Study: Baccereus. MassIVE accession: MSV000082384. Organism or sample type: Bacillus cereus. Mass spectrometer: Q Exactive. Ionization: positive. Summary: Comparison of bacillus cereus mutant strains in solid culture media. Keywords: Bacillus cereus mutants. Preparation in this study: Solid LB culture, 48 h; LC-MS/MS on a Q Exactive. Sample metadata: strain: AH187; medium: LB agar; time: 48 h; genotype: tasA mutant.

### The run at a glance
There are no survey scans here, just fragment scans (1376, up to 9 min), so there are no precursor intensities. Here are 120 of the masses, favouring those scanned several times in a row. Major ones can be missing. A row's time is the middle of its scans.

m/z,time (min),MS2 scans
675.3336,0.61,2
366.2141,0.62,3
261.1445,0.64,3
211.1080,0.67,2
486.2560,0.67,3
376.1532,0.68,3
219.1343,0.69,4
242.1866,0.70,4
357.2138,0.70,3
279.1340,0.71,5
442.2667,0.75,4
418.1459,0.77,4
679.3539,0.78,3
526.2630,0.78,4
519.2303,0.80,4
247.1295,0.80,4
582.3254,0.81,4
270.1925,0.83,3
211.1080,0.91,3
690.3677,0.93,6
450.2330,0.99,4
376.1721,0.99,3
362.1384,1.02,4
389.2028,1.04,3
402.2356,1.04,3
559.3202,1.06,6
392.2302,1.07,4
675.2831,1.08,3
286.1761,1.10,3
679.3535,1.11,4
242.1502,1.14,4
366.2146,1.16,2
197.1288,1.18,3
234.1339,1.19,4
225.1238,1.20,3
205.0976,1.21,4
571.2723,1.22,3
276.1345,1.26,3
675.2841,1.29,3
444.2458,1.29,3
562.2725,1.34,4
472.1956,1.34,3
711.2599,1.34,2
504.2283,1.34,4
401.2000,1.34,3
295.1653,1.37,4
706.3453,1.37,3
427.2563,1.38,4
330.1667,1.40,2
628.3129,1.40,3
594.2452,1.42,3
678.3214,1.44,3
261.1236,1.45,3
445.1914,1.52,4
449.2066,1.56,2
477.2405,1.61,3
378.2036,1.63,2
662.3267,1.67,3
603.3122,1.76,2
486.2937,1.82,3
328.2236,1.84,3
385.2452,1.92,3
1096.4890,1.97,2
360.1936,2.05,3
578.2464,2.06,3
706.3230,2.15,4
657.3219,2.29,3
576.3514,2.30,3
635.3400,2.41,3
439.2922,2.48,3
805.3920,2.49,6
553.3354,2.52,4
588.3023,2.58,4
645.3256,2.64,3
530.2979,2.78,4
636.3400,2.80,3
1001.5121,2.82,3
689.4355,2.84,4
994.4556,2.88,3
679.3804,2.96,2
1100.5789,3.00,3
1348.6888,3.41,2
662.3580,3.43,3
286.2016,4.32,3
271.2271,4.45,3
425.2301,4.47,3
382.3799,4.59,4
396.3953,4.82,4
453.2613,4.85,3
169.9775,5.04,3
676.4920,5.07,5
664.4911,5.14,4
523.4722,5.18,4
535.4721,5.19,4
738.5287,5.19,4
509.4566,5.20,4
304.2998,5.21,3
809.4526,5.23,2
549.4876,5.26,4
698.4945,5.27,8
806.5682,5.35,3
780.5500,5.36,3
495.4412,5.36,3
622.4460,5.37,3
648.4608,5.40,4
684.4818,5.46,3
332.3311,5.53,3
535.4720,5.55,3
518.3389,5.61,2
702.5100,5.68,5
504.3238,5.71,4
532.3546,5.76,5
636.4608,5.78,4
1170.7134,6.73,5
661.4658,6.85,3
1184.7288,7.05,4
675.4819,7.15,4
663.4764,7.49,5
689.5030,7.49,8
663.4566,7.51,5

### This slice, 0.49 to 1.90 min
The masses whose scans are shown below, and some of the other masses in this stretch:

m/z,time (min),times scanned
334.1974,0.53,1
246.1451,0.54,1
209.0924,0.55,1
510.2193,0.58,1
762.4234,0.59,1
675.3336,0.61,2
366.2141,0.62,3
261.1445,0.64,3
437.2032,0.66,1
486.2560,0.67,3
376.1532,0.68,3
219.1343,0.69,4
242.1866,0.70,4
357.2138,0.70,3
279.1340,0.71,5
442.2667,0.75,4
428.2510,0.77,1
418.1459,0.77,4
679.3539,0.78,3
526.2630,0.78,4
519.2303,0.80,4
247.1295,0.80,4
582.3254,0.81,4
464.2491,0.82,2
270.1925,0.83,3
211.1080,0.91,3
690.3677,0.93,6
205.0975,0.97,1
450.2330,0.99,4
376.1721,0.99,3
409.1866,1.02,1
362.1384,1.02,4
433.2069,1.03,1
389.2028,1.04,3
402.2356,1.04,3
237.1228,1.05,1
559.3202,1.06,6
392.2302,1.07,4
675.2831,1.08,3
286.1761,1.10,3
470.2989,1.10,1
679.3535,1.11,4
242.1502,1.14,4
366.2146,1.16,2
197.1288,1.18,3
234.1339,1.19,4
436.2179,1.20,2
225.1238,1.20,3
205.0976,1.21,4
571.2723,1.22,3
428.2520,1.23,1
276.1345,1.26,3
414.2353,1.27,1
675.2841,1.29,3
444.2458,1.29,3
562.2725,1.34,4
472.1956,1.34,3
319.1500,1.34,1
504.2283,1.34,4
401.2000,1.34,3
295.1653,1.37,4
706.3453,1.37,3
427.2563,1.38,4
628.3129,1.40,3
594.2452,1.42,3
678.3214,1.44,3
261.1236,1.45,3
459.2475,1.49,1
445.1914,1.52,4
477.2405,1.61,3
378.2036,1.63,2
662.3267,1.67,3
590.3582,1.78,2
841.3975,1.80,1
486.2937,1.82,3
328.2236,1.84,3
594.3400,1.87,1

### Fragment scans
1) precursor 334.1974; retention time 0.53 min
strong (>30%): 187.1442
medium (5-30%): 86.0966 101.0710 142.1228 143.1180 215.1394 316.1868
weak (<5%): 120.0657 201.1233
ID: Likely formula C14H27N3O6 ([M+H]+, ion C14H28N3O6+). Class: Polypeptides.
Chance of each structure for C14H27N3O6 [M+H]+: 0.19 Thr-Leu-Thr, CC(C)CC(NC(=O)C(N)C(C)O)C(=O)NC(C(=O)O)C(C)O | 0.11 Thr-Ile-Thr, CCC(C)C(NC(=O)C(N)C(C)O)C(=O)NC(C(=O)O)C(C)O | 0.70 not listed
Fragment ions: 86.0966 = C5H12N+ | 101.0710 = C4H9N2O+ | 142.1228 = C8H16NO+ (C6H12N2O5 lost) | 143.1180 = C7H15N2O+ (C7H13NO5 lost) | 187.1442 = C9H19N2O2+ (C5H9NO4 lost) | 215.1394 = C10H19N2O3+ (C4H9NO3 lost) | 316.1868 = C14H26N3O5+ (H2O lost)

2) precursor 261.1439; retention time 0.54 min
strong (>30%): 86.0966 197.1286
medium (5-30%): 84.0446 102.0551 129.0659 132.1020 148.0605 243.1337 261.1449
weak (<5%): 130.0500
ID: Likely formula C11H20N2O5 ([M+H]+, ion C11H21N2O5+).
Chance of each structure for C11H20N2O5 [M+H]+: 0.19 Glu-Leu, CC(C)CC(NC(=O)C(N)CCC(=O)O)C(=O)O | 0.10 glutamylisoleucine, CCC(C)C(NC(=O)C(N)CCC(=O)O)C(=O)O | 0.71 not listed
Fragment ions: 84.0446 = C4H6NO+ (C7H15NO4 lost) | 86.0966 = C5H12N+ (C6H9NO5 lost) | 102.0551 = C4H8NO2+ (C7H13NO3 lost) | 129.0659 = C5H9N2O2+ (C6H12O3 lost) | 130.0500 = C5H8NO3+ (C6H13NO2 lost) | 132.1020 = C6H14NO2+ (C5H7NO3 lost) | 148.0605 = C5H10NO4+ (C6H11NO lost) | 197.1286 = C10H17N2O2+ (CH2O2 + H2O lost) | 243.1337 = C11H19N2O4+ (H2O lost) | 261.1449 = C11H21N2O5+ precursor

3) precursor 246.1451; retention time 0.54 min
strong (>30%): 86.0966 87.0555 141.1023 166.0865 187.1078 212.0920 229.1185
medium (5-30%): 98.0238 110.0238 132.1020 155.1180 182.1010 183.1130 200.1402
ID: Likely formula C10H19N3O4 ([M+H]+, ion C10H20N3O4+). Class: Carboxylic acids and derivatives.
Chance of each structure for C10H19N3O4 [M+H]+: 0.18 Asparaginyl-Isoleucine, CCC(C)C(NC(=O)C(N)CC(N)=O)C(=O)O | 0.04 Asn-Leu, CC(C)CC(NC(=O)C(N)CC(N)=O)C(=O)O | 0.78 not listed
Fragment ions: 86.0966 = C5H12N+ (C5H8N2O4 lost) | 87.0555 = C3H7N2O+ (C7H13NO3 lost) | 98.0238 = C4H4NO2+ (C6H16N2O2 lost) | 110.0238 = C5H4NO2+ | 132.1020 = C6H14NO2+ (C4H6N2O2 lost) | 141.1023 = C7H13N2O+ (C3H7NO3 lost) | 155.1180 = C8H15N2O+ (C2H5NO3 lost) | 166.0865 = C9H12NO2+ | 183.1130 = C9H15N2O2+ (CH5NO2 lost) | 187.1078 = C8H15N2O3+ (C2H5NO lost) | 200.1402 = C9H18N3O2+ (CH2O2 lost) | 229.1185 = C10H17N2O4+ (NH3 lost)

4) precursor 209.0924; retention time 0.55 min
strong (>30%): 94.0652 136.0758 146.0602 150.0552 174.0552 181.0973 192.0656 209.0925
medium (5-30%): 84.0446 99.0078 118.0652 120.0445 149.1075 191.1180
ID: C10H12N2O3, [M+H]+: Kynurenine or an isomer (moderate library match). Nc1ccccc1C(=O)CC(N)C(=O)O. Compound class: Organic oxygen compounds / Organooxygen compounds.
Fragment ions: 94.0652 = C6H8N+ (C4H5NO3 lost) | 99.0078 = C4H3O3+ (C6H10N2 lost) | 118.0652 = C8H8N+ (C2H5NO3 lost) | 120.0445 = C7H6NO+ (C3H7NO2 lost) | 136.0758 = C8H10NO+ (C2H3NO2 lost) | 146.0602 = C9H8NO+ (CH5NO2 lost) | 150.0552 = C8H8NO2+ (C2H5NO lost) | 174.0552 = C10H8NO2+ (H2O + NH3 lost) | 192.0656 = C10H10NO3+ (NH3 lost) | 209.0925 = C10H13N2O3+ precursor

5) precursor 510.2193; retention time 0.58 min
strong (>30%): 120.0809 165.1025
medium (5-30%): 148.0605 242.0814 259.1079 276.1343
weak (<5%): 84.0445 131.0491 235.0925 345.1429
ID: Likely formula C22H31N5O9 ([M+H]+, ion C22H32N5O9+). Class: Polypeptides.
Chance of each structure for C22H31N5O9 [M+H]+: 0.22 NC(=O)CCC(NC(=O)C(N)Cc1ccccc1)C(=O)NC(CO)C(=O)NC(CCC(=O)O)C(=O)O (in silico) | 0.78 not listed
Fragment ions: 120.0809 = C8H10N+ | 148.0605 = C5H10NO4+ | 165.1025 = C9H13N2O+ | 242.0814 = C14H12NO3+ | 259.1079 = C14H15N2O3+ | 276.1343 = C14H18N3O3+

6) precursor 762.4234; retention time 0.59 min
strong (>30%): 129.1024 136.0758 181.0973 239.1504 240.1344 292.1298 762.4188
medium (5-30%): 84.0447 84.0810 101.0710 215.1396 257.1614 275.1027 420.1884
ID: By mass alone: 136.0758 C8H10NO+, 129.1024 C6H13N2O+, 101.0710 C4H9N2O+, 84.0810 C5H10N+, 84.0447 C4H6NO+.

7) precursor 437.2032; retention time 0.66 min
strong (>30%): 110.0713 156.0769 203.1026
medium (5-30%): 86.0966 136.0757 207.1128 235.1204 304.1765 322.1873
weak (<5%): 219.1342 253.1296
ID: Likely formula C20H28N4O7 ([M+H]+, ion C20H29N4O7+). Class: Polypeptides.
Chance of each structure for C20H28N4O7 [M+H]+: 0.14 CC(NC(=O)C(N)Cc1ccc(O)cc1)C(=O)N1CCCC1C(=O)NC(CO)C(=O)O (in silico) | 0.03 CC(N)C(=O)NC(Cc1ccc(O)cc1)C(=O)N1CCCC1C(=O)NC(CO)C(=O)O (in silico) | 0.83 not listed
Fragment ions: 86.0966 = C5H12N+ | 110.0713 = C5H8N3+ | 136.0757 = C8H10NO+ | 156.0769 = C6H10N3O2+ | 203.1026 = C8H15N2O4+ | 207.1128 = C11H15N2O2+ | 253.1296 = C11H17N4O3+ (C9H12O4 lost) | 304.1765 = C14H26NO6+ (C6H3N3O lost)

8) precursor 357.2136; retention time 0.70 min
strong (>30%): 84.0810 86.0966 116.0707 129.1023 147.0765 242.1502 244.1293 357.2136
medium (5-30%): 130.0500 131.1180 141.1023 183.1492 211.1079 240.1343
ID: Likely formula C16H28N4O5 ([M+H]+, ion C16H29N4O5+).
Fragment ions: 84.0810 = C5H10N+ | 86.0966 = C5H12N+ | 116.0707 = C5H10NO2+ | 129.1023 = C6H13N2O+ | 130.0500 = C5H8NO3+ | 131.1180 = C6H15N2O+ | 141.1023 = C7H13N2O+ | 147.0765 = C5H11N2O3+ | 183.1492 = C10H19N2O+ (C6H10N2O4 lost) | 211.1079 = C10H15N2O3+ (C6H14N2O2 lost) | 240.1343 = C11H18N3O3+ (C5H11NO2 lost) | 242.1502 = C11H20N3O3+ (C5H9NO2 lost) | 244.1293 = C10H18N3O4+ (C6H11NO lost) | 357.2136 = C16H29N4O5+ precursor

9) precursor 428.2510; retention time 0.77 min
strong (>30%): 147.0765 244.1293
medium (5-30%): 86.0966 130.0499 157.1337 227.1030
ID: Likely formula C19H33N5O6 ([M+H]+, ion C19H34N5O6+).
Chance of each structure for C19H33N5O6 [M+H]+: 0.10 CCC(C)C(NC(=O)C(C)N)C(=O)N1CCCC1C(=O)NC(CCC(N)=O)C(=O)O (in silico) | 0.07 CC(C)CC(NC(=O)C(C)N)C(=O)N1CCCC1C(=O)NC(CCC(N)=O)C(=O)O (in silico) | 0.83 not listed
Fragment ions: 86.0966 = C5H12N+ | 130.0499 = C5H8NO3+ | 147.0765 = C5H11N2O3+ | 157.1337 = C8H17N2O+ | 227.1030 = C10H15N2O4+ | 244.1293 = C10H18N3O4+ (C9H16N2O2 lost)

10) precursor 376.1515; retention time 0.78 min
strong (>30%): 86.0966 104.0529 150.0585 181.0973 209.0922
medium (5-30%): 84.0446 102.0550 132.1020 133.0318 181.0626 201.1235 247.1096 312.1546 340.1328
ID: Losses from the precursor: C5H7NO3 to 247.1096. By mass alone: 132.1020 C6H14NO2+, 102.0550 C4H8NO2+, 86.0966 C5H12N+, 84.0446 C4H6NO+.

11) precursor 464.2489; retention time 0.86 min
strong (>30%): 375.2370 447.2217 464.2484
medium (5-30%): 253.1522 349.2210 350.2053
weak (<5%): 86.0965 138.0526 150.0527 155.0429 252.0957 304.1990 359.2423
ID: Likely formula C20H35N5O6 ([M+Na]+, ion C20H35N5NaO6+).
Chance of each structure for C20H35N5O6 [M+Na]+: 0.13 CC(C)CC(N)C(=O)NC(C(=O)N1CCCC1C(=O)NC(CC(N)=O)C(=O)O)C(C)C (in silico) | 0.03 CCC(C)C(N)C(=O)NC(C(=O)N1CCCC1C(=O)NC(CC(N)=O)C(=O)O)C(C)C (in silico) | 0.84 not listed
Fragment ions: 86.0965 = C5H12N+ | 138.0526 = C5H9NNaO2+ | 150.0527 = C6H9NNaO2+ | 155.0429 = C4H8N2NaO3+ | 252.0957 = C9H15N3NaO4+ | 253.1522 = C11H22N2NaO3+ | 349.2210 = C16H30N4NaO3+ (C4H5NO3 lost) | 350.2053 = C16H29N3NaO4+ (C4H6N2O2 lost) | 375.2370 = C18H32N4NaO3+ (C2H3NO3 lost) | 447.2217 = C20H32N4NaO6+ (NH3 lost) | 464.2484 = C20H35N5NaO6+ precursor

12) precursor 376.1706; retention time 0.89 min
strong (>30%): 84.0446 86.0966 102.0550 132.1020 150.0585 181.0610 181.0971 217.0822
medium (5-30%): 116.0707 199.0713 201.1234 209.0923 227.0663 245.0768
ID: Likely formula C15H25N3O8 ([M+H]+, ion C15H26N3O8+).
Chance of each structure for C15H25N3O8 [M+H]+: 0.10 Asp-Glu-Leu, CC(C)CC(NC(=O)C(CCC(=O)O)NC(=O)C(N)CC(=O)O)C(=O)O | 0.07 Asp-Glu-Ile, CCC(C)C(NC(=O)C(CCC(=O)O)NC(=O)C(N)CC(=O)O)C(=O)O | 0.04 Glu-Asp-Ile, CCC(C)C(NC(=O)C(CC(=O)O)NC(=O)C(N)CCC(=O)O)C(=O)O | 0.79 not listed
Fragment ions: 84.0446 = C4H6NO+ | 86.0966 = C5H12N+ | 102.0550 = C4H8NO2+ | 116.0707 = C5H10NO2+ | 132.1020 = C6H14NO2+ | 181.0610 = C8H9N2O3+ (C7H17NO5 lost) | 181.0971 = C9H13N2O2+ (C6H13NO6 lost) | 199.0713 = C8H11N2O4+ (C7H15NO4 lost) | 201.1234 = C9H17N2O3+ (C6H9NO5 lost) | 209.0923 = C10H13N2O3+ (C5H13NO5 lost) | 217.0822 = C8H13N2O5+ (C7H13NO3 lost) | 227.0663 = C9H11N2O5+ (C6H15NO3 lost) | 245.0768 = C9H13N2O6+ (C6H13NO2 lost)

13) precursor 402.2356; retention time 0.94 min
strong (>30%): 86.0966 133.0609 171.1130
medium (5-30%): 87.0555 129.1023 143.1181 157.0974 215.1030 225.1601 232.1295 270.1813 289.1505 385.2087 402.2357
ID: Likely formula C17H31N5O6 ([M+H]+, ion C17H32N5O6+). Class: Polypeptides.
Chance of each structure for C17H31N5O6 [M+H]+: 0.07 CCC(C)C(N)C(=O)NCC(=O)NC(C(=O)NC(CC(N)=O)C(=O)O)C(C)C (in silico) | 0.05 CC(C)CC(N)C(=O)NCC(=O)NC(C(=O)NC(CC(N)=O)C(=O)O)C(C)C (in silico) | 0.88 not listed
Fragment ions: 86.0966 = C5H12N+ | 87.0555 = C3H7N2O+ | 129.1023 = C6H13N2O+ | 133.0609 = C4H9N2O3+ | 143.1181 = C7H15N2O+ | 157.0974 = C7H13N2O2+ | 171.1130 = C8H15N2O2+ | 215.1030 = C9H15N2O4+ (C8H17N3O2 lost) | 225.1601 = C12H21N2O2+ (C5H11N3O4 lost) | 232.1295 = C9H18N3O4+ (C8H14N2O2 lost) | 270.1813 = C13H24N3O3+ (C4H8N2O3 lost) | 289.1505 = C11H21N4O5+ (C6H11NO lost) | 385.2087 = C17H29N4O6+ (NH3 lost) | 402.2357 = C17H32N5O6+ precursor

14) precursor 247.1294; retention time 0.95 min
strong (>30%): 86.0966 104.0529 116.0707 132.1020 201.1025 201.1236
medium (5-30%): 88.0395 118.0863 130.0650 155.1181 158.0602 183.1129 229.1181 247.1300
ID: Likely formula C10H18N2O5 ([M+H]+, ion C10H19N2O5+). This scan alone may not settle the call.
Fragment ions: 86.0966 = C5H12N+ (C5H7NO5 lost) | 88.0395 = C3H6NO2+ (C7H13NO3 lost) | 116.0707 = C5H10NO2+ (C5H9NO3 lost) | 118.0863 = C5H12NO2+ (C5H7NO3 lost) | 130.0650 = C9H8N+ | 132.1020 = C6H14NO2+ (C4H5NO3 lost) | 155.1181 = C8H15N2O+ (C2H4O4 lost) | 158.0602 = C10H8NO+ | 183.1129 = C9H15N2O2+ (CH2O2 + H2O lost) | 201.1236 = C9H17N2O3+ (CH2O2 lost) | 229.1181 = C10H17N2O4+ (H2O lost) | 247.1300 = C10H19N2O5+ precursor

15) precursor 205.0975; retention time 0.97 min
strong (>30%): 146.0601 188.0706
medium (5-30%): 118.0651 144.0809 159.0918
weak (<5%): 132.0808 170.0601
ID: [M+H]+ of Tryptophan (C11H12N2O2); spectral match. NC(Cc1c[nH]c2ccccc12)C(=O)O The isomer O=C(O)CNCc1c[nH]c2ccccc12 fits about as well.
Fragment ions: 118.0651 = C8H8N+ (C3H5NO2 lost) | 132.0808 = C9H10N+ (C2H3NO2 lost) | 144.0809 = C10H10N+ (CH3NO2 lost) | 146.0601 = C9H8NO+ (C2H5NO lost) | 159.0918 = C10H11N2+ (CH2O2 lost) | 170.0601 = C11H8NO+ (H2O + NH3 lost) | 188.0706 = C11H10NO2+ (NH3 lost)

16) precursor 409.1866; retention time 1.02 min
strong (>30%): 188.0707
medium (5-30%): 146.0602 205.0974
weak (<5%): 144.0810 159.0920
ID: Appears at about the same time as scan 15, and together they fit one molecule, C11H12N2O2, as [M+H]+ there and [2M+H]+ here. That would make the ion C22H25N4O4+.
Fragment ions: 146.0602 = C9H8NO+ | 188.0707 = C11H10NO2+ | 205.0974 = C11H13N2O2+

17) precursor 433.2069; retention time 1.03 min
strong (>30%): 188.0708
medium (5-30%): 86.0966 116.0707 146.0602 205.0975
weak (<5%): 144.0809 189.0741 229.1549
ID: Likely formula C21H28N4O6 ([M+H]+, ion C21H29N4O6+).
Fragment ions: 86.0966 = C5H12N+ | 116.0707 = C5H10NO2+ | 144.0809 = C10H10N+ | 146.0602 = C9H8NO+ | 188.0708 = C11H10NO2+ | 205.0975 = C11H13N2O2+ | 229.1549 = C11H21N2O3+

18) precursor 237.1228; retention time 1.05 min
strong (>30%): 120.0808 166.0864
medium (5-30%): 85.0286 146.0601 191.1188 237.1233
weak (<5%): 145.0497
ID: Likely formula C12H16N2O3 ([M+H]+, ion C12H17N2O3+).
Chance of each structure for C12H16N2O3 [M+H]+: 0.30 Ala-phe, CC(N)C(=O)NC(Cc1ccccc1)C(=O)O | 0.70 not listed
Fragment ions: 85.0286 = C4H5O2+ (C8H12N2O lost) | 120.0808 = C8H10N+ (C4H7NO3 lost) | 146.0601 = C9H8NO+ (C3H9NO2 lost) | 166.0864 = C9H12NO2+ (C3H5NO lost) | 191.1188 = C11H15N2O+ (CH2O2 lost) | 237.1233 = C12H17N2O3+ precursor

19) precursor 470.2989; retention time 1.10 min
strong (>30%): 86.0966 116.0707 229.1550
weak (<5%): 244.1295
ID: The ion is C22H40N5O6+.
Fragment ions: 86.0966 = C5H12N+ | 116.0707 = C5H10NO2+ | 229.1550 = C11H21N2O3+

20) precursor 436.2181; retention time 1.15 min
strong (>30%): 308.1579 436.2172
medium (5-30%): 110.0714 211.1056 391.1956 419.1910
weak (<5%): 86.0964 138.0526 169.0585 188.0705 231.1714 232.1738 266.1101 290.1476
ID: Likely formula C18H31N5O6 ([M+Na]+, ion C18H31N5NaO6+). Class: Polypeptides.
Chance of each structure for C18H31N5O6 [M+Na]+: 0.07 CC(C)CC(N)C(=O)NCC(=O)N1CCCC1C(=O)NC(CCC(N)=O)C(=O)O (in silico) | 0.03 CCC(C)C(N)C(=O)NCC(=O)N1CCCC1C(=O)NC(CCC(N)=O)C(=O)O (in silico) | 0.90 not listed
Fragment ions: 86.0964 = C5H12N+ | 110.0714 = C5H8N3+ | 138.0526 = C5H9NNaO2+ | 169.0585 = C5H10N2NaO3+ | 188.0705 = C11H10NO2+ | 211.1056 = C8H16N2NaO3+ | 266.1101 = C7H16N5O6+ (C11H15Na lost) | 290.1476 = C13H21N3NaO3+ (C5H10N2O3 lost) | 308.1579 = C13H23N3NaO4+ (C5H8N2O2 lost) | 391.1956 = C17H28N4NaO5+ (CH3NO lost) | 419.1910 = C18H28N4NaO6+ (NH3 lost) | 436.2172 = C18H31N5NaO6+ precursor

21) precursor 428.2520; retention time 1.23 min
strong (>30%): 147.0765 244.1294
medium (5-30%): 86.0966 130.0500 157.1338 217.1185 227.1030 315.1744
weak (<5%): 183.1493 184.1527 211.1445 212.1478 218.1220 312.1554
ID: Likely formula C19H33N5O6 ([M+H]+, ion C19H34N5O6+). Class: Polypeptides.
Chance of each structure for C19H33N5O6 [M+H]+: 0.14 CCC(C)C(NC(=O)C(C)N)C(=O)N1CCCC1C(=O)NC(CCC(N)=O)C(=O)O (in silico) | 0.09 CC(C)CC(NC(=O)C(C)N)C(=O)N1CCCC1C(=O)NC(CCC(N)=O)C(=O)O (in silico) | 0.77 not listed
Fragment ions: 86.0966 = C5H12N+ | 130.0500 = C5H8NO3+ | 147.0765 = C5H11N2O3+ | 157.1338 = C8H17N2O+ | 183.1493 = C10H19N2O+ | 217.1185 = C9H17N2O4+ | 227.1030 = C10H15N2O4+ | 244.1294 = C10H18N3O4+ (C9H16N2O2 lost)

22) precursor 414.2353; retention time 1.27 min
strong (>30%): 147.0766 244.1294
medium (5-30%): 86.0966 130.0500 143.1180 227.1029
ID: Elutes with scan 20, and the two masses fit one molecule, C18H31N5O6, as [M+Na]+ there and [M+H]+ here. That would make the ion C18H32N5O6+.
Chance of each structure for C18H31N5O6 [M+H]+: 0.06 CC(C)CC(NC(=O)CN)C(=O)N1CCCC1C(=O)NC(CCC(N)=O)C(=O)O (in silico) | 0.05 CCC(C)C(NC(=O)CN)C(=O)N1CCCC1C(=O)NC(CCC(N)=O)C(=O)O (in silico) | 0.89 not listed
Fragment ions: 86.0966 = C5H12N+ | 130.0500 = C5H8NO3+ | 143.1180 = C7H15N2O+ | 147.0766 = C5H11N2O3+ | 227.1029 = C10H15N2O4+ (C8H17N3O2 lost) | 244.1294 = C10H18N3O4+ (C8H14N2O2 lost)

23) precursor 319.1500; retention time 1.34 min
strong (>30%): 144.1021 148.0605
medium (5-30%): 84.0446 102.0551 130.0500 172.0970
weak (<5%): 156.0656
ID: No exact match. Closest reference: Isoleucylglutamate, CCC(C)C(N)C(=O)NC(CCC(=O)O)C(=O)O ([M+H]+ 261.1445), shifted by +58.0055 (+C2H2O2). 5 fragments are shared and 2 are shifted. Likely C13H22N2O7, observed as [M+H]+. Treat the relationship as a lead only.
Fragment ions: 84.0446 = C4H6NO+ | 102.0551 = C4H8NO2+ | 130.0500 = C5H8NO3+ (C8H15NO4 lost) | 144.1021 = C7H14NO2+ (C6H9NO5 lost) | 148.0605 = C5H10NO4+ (C8H13NO3 lost)

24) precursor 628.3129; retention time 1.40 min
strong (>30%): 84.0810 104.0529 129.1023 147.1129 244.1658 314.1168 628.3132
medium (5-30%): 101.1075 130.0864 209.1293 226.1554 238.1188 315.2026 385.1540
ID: Likely formula C27H45N7O8S ([M+H]+, ion C27H46N7O8S+). Class: Polypeptides.
Chance of each structure for C27H45N7O8S [M+H]+: 0.20 CSCCC(NC(=O)C(C)NC(=O)C1CCC(=O)N1)C(=O)NC(C)C(=O)N1CCCC1C(=O)NC(CCCCN)C(=O)O (in silico) | 0.80 not listed
Fragment ions: 84.0810 = C5H10N+ | 101.1075 = C5H13N2+ | 104.0529 = C4H10NS+ | 129.1023 = C6H13N2O+ | 130.0864 = C6H12NO2+ | 147.1129 = C6H15N2O2+ | 209.1293 = C11H17N2O2+ | 226.1554 = C11H20N3O2+ | 238.1188 = C11H16N3O3+ | 244.1658 = C11H22N3O3+ | 315.2026 = C14H27N4O4+ | 385.1540 = C16H25N4O5S+ | 628.3132 = C27H46N7O8S+ precursor

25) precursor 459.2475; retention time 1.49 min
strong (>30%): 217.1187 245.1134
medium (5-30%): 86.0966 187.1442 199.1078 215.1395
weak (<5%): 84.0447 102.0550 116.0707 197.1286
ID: By mass alone: 86.0966 C5H12N+. Ranked ion formulas (unconfirmed): C23H36N2NaO6+, score 0.28.

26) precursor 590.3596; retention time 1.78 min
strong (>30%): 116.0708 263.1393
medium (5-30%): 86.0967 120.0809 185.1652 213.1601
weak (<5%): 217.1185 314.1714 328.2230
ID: By mass alone: 120.0809 C8H10N+, 116.0708 C5H10NO2+, 86.0967 C5H12N+. Ranked ion formulas (unconfirmed): C35H48N3O5+, score 0.48.

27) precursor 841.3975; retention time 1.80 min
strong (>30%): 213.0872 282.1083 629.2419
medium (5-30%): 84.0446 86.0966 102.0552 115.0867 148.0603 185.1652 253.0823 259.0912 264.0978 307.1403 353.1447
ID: By mass alone: 115.0867 C5H11N2O+, 102.0552 C4H8NO2+, 86.0966 C5H12N+, 84.0446 C4H6NO+.

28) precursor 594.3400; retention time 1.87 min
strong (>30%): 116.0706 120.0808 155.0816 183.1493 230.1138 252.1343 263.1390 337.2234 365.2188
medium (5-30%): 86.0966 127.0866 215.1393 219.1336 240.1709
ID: By mass alone: 155.0816 C7H11N2O2+, 127.0866 C6H11N2O+, 120.0808 C8H10N+, 116.0706 C5H10NO2+, 86.0966 C5H12N+. Ranked ion formulas (unconfirmed): C30H48N3O9+, score 0.21.

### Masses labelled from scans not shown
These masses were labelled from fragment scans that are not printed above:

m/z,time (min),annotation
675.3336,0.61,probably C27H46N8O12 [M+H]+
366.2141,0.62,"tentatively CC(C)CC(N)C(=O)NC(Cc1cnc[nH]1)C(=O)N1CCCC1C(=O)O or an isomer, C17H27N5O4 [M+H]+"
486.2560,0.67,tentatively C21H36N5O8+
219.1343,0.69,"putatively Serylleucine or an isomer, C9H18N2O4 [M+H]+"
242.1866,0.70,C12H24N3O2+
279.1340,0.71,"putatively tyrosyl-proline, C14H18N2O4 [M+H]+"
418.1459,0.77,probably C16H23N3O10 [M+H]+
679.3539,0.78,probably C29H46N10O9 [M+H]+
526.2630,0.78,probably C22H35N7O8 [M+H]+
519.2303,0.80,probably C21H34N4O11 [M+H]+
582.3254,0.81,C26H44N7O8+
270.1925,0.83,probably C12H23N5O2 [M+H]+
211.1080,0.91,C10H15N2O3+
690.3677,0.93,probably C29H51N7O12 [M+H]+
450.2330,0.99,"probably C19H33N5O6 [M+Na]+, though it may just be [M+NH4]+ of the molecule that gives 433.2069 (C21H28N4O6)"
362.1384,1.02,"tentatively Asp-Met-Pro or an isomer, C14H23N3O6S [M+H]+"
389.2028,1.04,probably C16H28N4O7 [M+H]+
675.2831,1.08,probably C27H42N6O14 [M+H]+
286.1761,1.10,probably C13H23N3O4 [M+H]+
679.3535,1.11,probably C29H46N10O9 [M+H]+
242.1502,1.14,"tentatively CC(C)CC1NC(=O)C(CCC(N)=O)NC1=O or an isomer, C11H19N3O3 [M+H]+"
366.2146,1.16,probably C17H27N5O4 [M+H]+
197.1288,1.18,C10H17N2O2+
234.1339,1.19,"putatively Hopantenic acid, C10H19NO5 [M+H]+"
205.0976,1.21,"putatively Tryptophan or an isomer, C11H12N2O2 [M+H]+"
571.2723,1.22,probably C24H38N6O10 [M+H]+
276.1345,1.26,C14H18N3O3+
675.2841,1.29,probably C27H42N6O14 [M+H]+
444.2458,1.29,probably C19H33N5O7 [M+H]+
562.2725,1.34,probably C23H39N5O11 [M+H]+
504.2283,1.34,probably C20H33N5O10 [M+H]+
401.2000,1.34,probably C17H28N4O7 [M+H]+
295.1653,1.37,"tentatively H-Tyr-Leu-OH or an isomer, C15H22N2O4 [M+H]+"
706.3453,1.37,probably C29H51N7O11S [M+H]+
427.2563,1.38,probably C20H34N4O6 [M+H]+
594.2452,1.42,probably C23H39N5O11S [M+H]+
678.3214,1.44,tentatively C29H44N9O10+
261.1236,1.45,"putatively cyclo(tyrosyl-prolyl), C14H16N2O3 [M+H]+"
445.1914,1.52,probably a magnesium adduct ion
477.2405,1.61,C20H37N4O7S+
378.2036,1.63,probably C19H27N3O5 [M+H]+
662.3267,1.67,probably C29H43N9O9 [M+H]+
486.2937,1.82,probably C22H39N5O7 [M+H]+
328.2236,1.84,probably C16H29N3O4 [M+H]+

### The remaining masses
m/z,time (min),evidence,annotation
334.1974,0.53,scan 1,probably C14H27N3O6 [M+H]+
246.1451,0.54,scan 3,probably C10H19N3O4 [M+H]+
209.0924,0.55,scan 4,"tentatively Kynurenine or an isomer, C10H12N2O3 [M+H]+"
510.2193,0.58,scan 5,probably C22H31N5O9 [M+H]+
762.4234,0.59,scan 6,no label
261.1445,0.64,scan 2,probably C11H20N2O5 [M+H]+
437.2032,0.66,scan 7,probably C20H28N4O7 [M+H]+
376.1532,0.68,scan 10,no label
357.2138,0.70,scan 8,probably C16H28N4O5 [M+H]+
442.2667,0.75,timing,probably [M+H]+ of the molecule that gives 464.2491 (C20H35N5O6)
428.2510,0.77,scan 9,probably C19H33N5O6 [M+H]+
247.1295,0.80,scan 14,probably C10H18N2O5 [M+H]+
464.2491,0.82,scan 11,probably C20H35N5O6 [M+Na]+
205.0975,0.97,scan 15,"putatively Tryptophan or an isomer, C11H12N2O2 [M+H]+"
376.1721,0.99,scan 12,probably C15H25N3O8 [M+H]+
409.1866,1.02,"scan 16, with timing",probably [2M+H]+ of the molecule that gives 205.0975 (putatively Tryptophan or an isomer)
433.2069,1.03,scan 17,probably C21H28N4O6 [M+H]+
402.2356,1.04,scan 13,probably C17H31N5O6 [M+H]+
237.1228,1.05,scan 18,probably C12H16N2O3 [M+H]+
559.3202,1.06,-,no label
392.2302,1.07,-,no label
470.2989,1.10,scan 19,C22H40N5O6+
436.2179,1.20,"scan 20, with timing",probably [M+Na]+ of the molecule that gives 414.2353 (C18H31N5O6)
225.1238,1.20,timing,probably [M+H-NH3]+ of the molecule that gives 242.1502 (tentatively CC(C)CC1NC(=O)C(CCC(N)=O)NC1=O or an isomer)
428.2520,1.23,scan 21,probably C19H33N5O6 [M+H]+
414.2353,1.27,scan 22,probably C18H31N5O6 [M+H]+
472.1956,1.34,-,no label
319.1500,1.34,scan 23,probably C13H22N2O7 [M+H]+
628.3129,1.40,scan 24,probably C27H45N7O8S [M+H]+
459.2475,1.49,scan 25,no label
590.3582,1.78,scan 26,no label
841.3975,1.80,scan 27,no label
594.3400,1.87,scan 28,no label

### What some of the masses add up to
- At 0.82 min, 2 masses probably come from one molecule, C20H35N5O6: 464.2491 [M+Na]+ and 442.2667 [M+H]+.
- At 0.97 min, 2 masses probably come from one molecule, putatively Tryptophan or an isomer (C11H12N2O2): 205.0975 [M+H]+ and 409.1866 [2M+H]+.
- At 1.14 min, 2 masses probably come from one molecule, tentatively CC(C)CC1NC(=O)C(CCC(N)=O)NC1=O or an isomer (C11H19N3O3): 242.1502 [M+H]+ and 225.1238 [M+H-NH3]+.
- At 1.27 min, 2 masses probably come from one molecule, C18H31N5O6: 414.2353 [M+H]+ and 436.2179 [M+Na]+.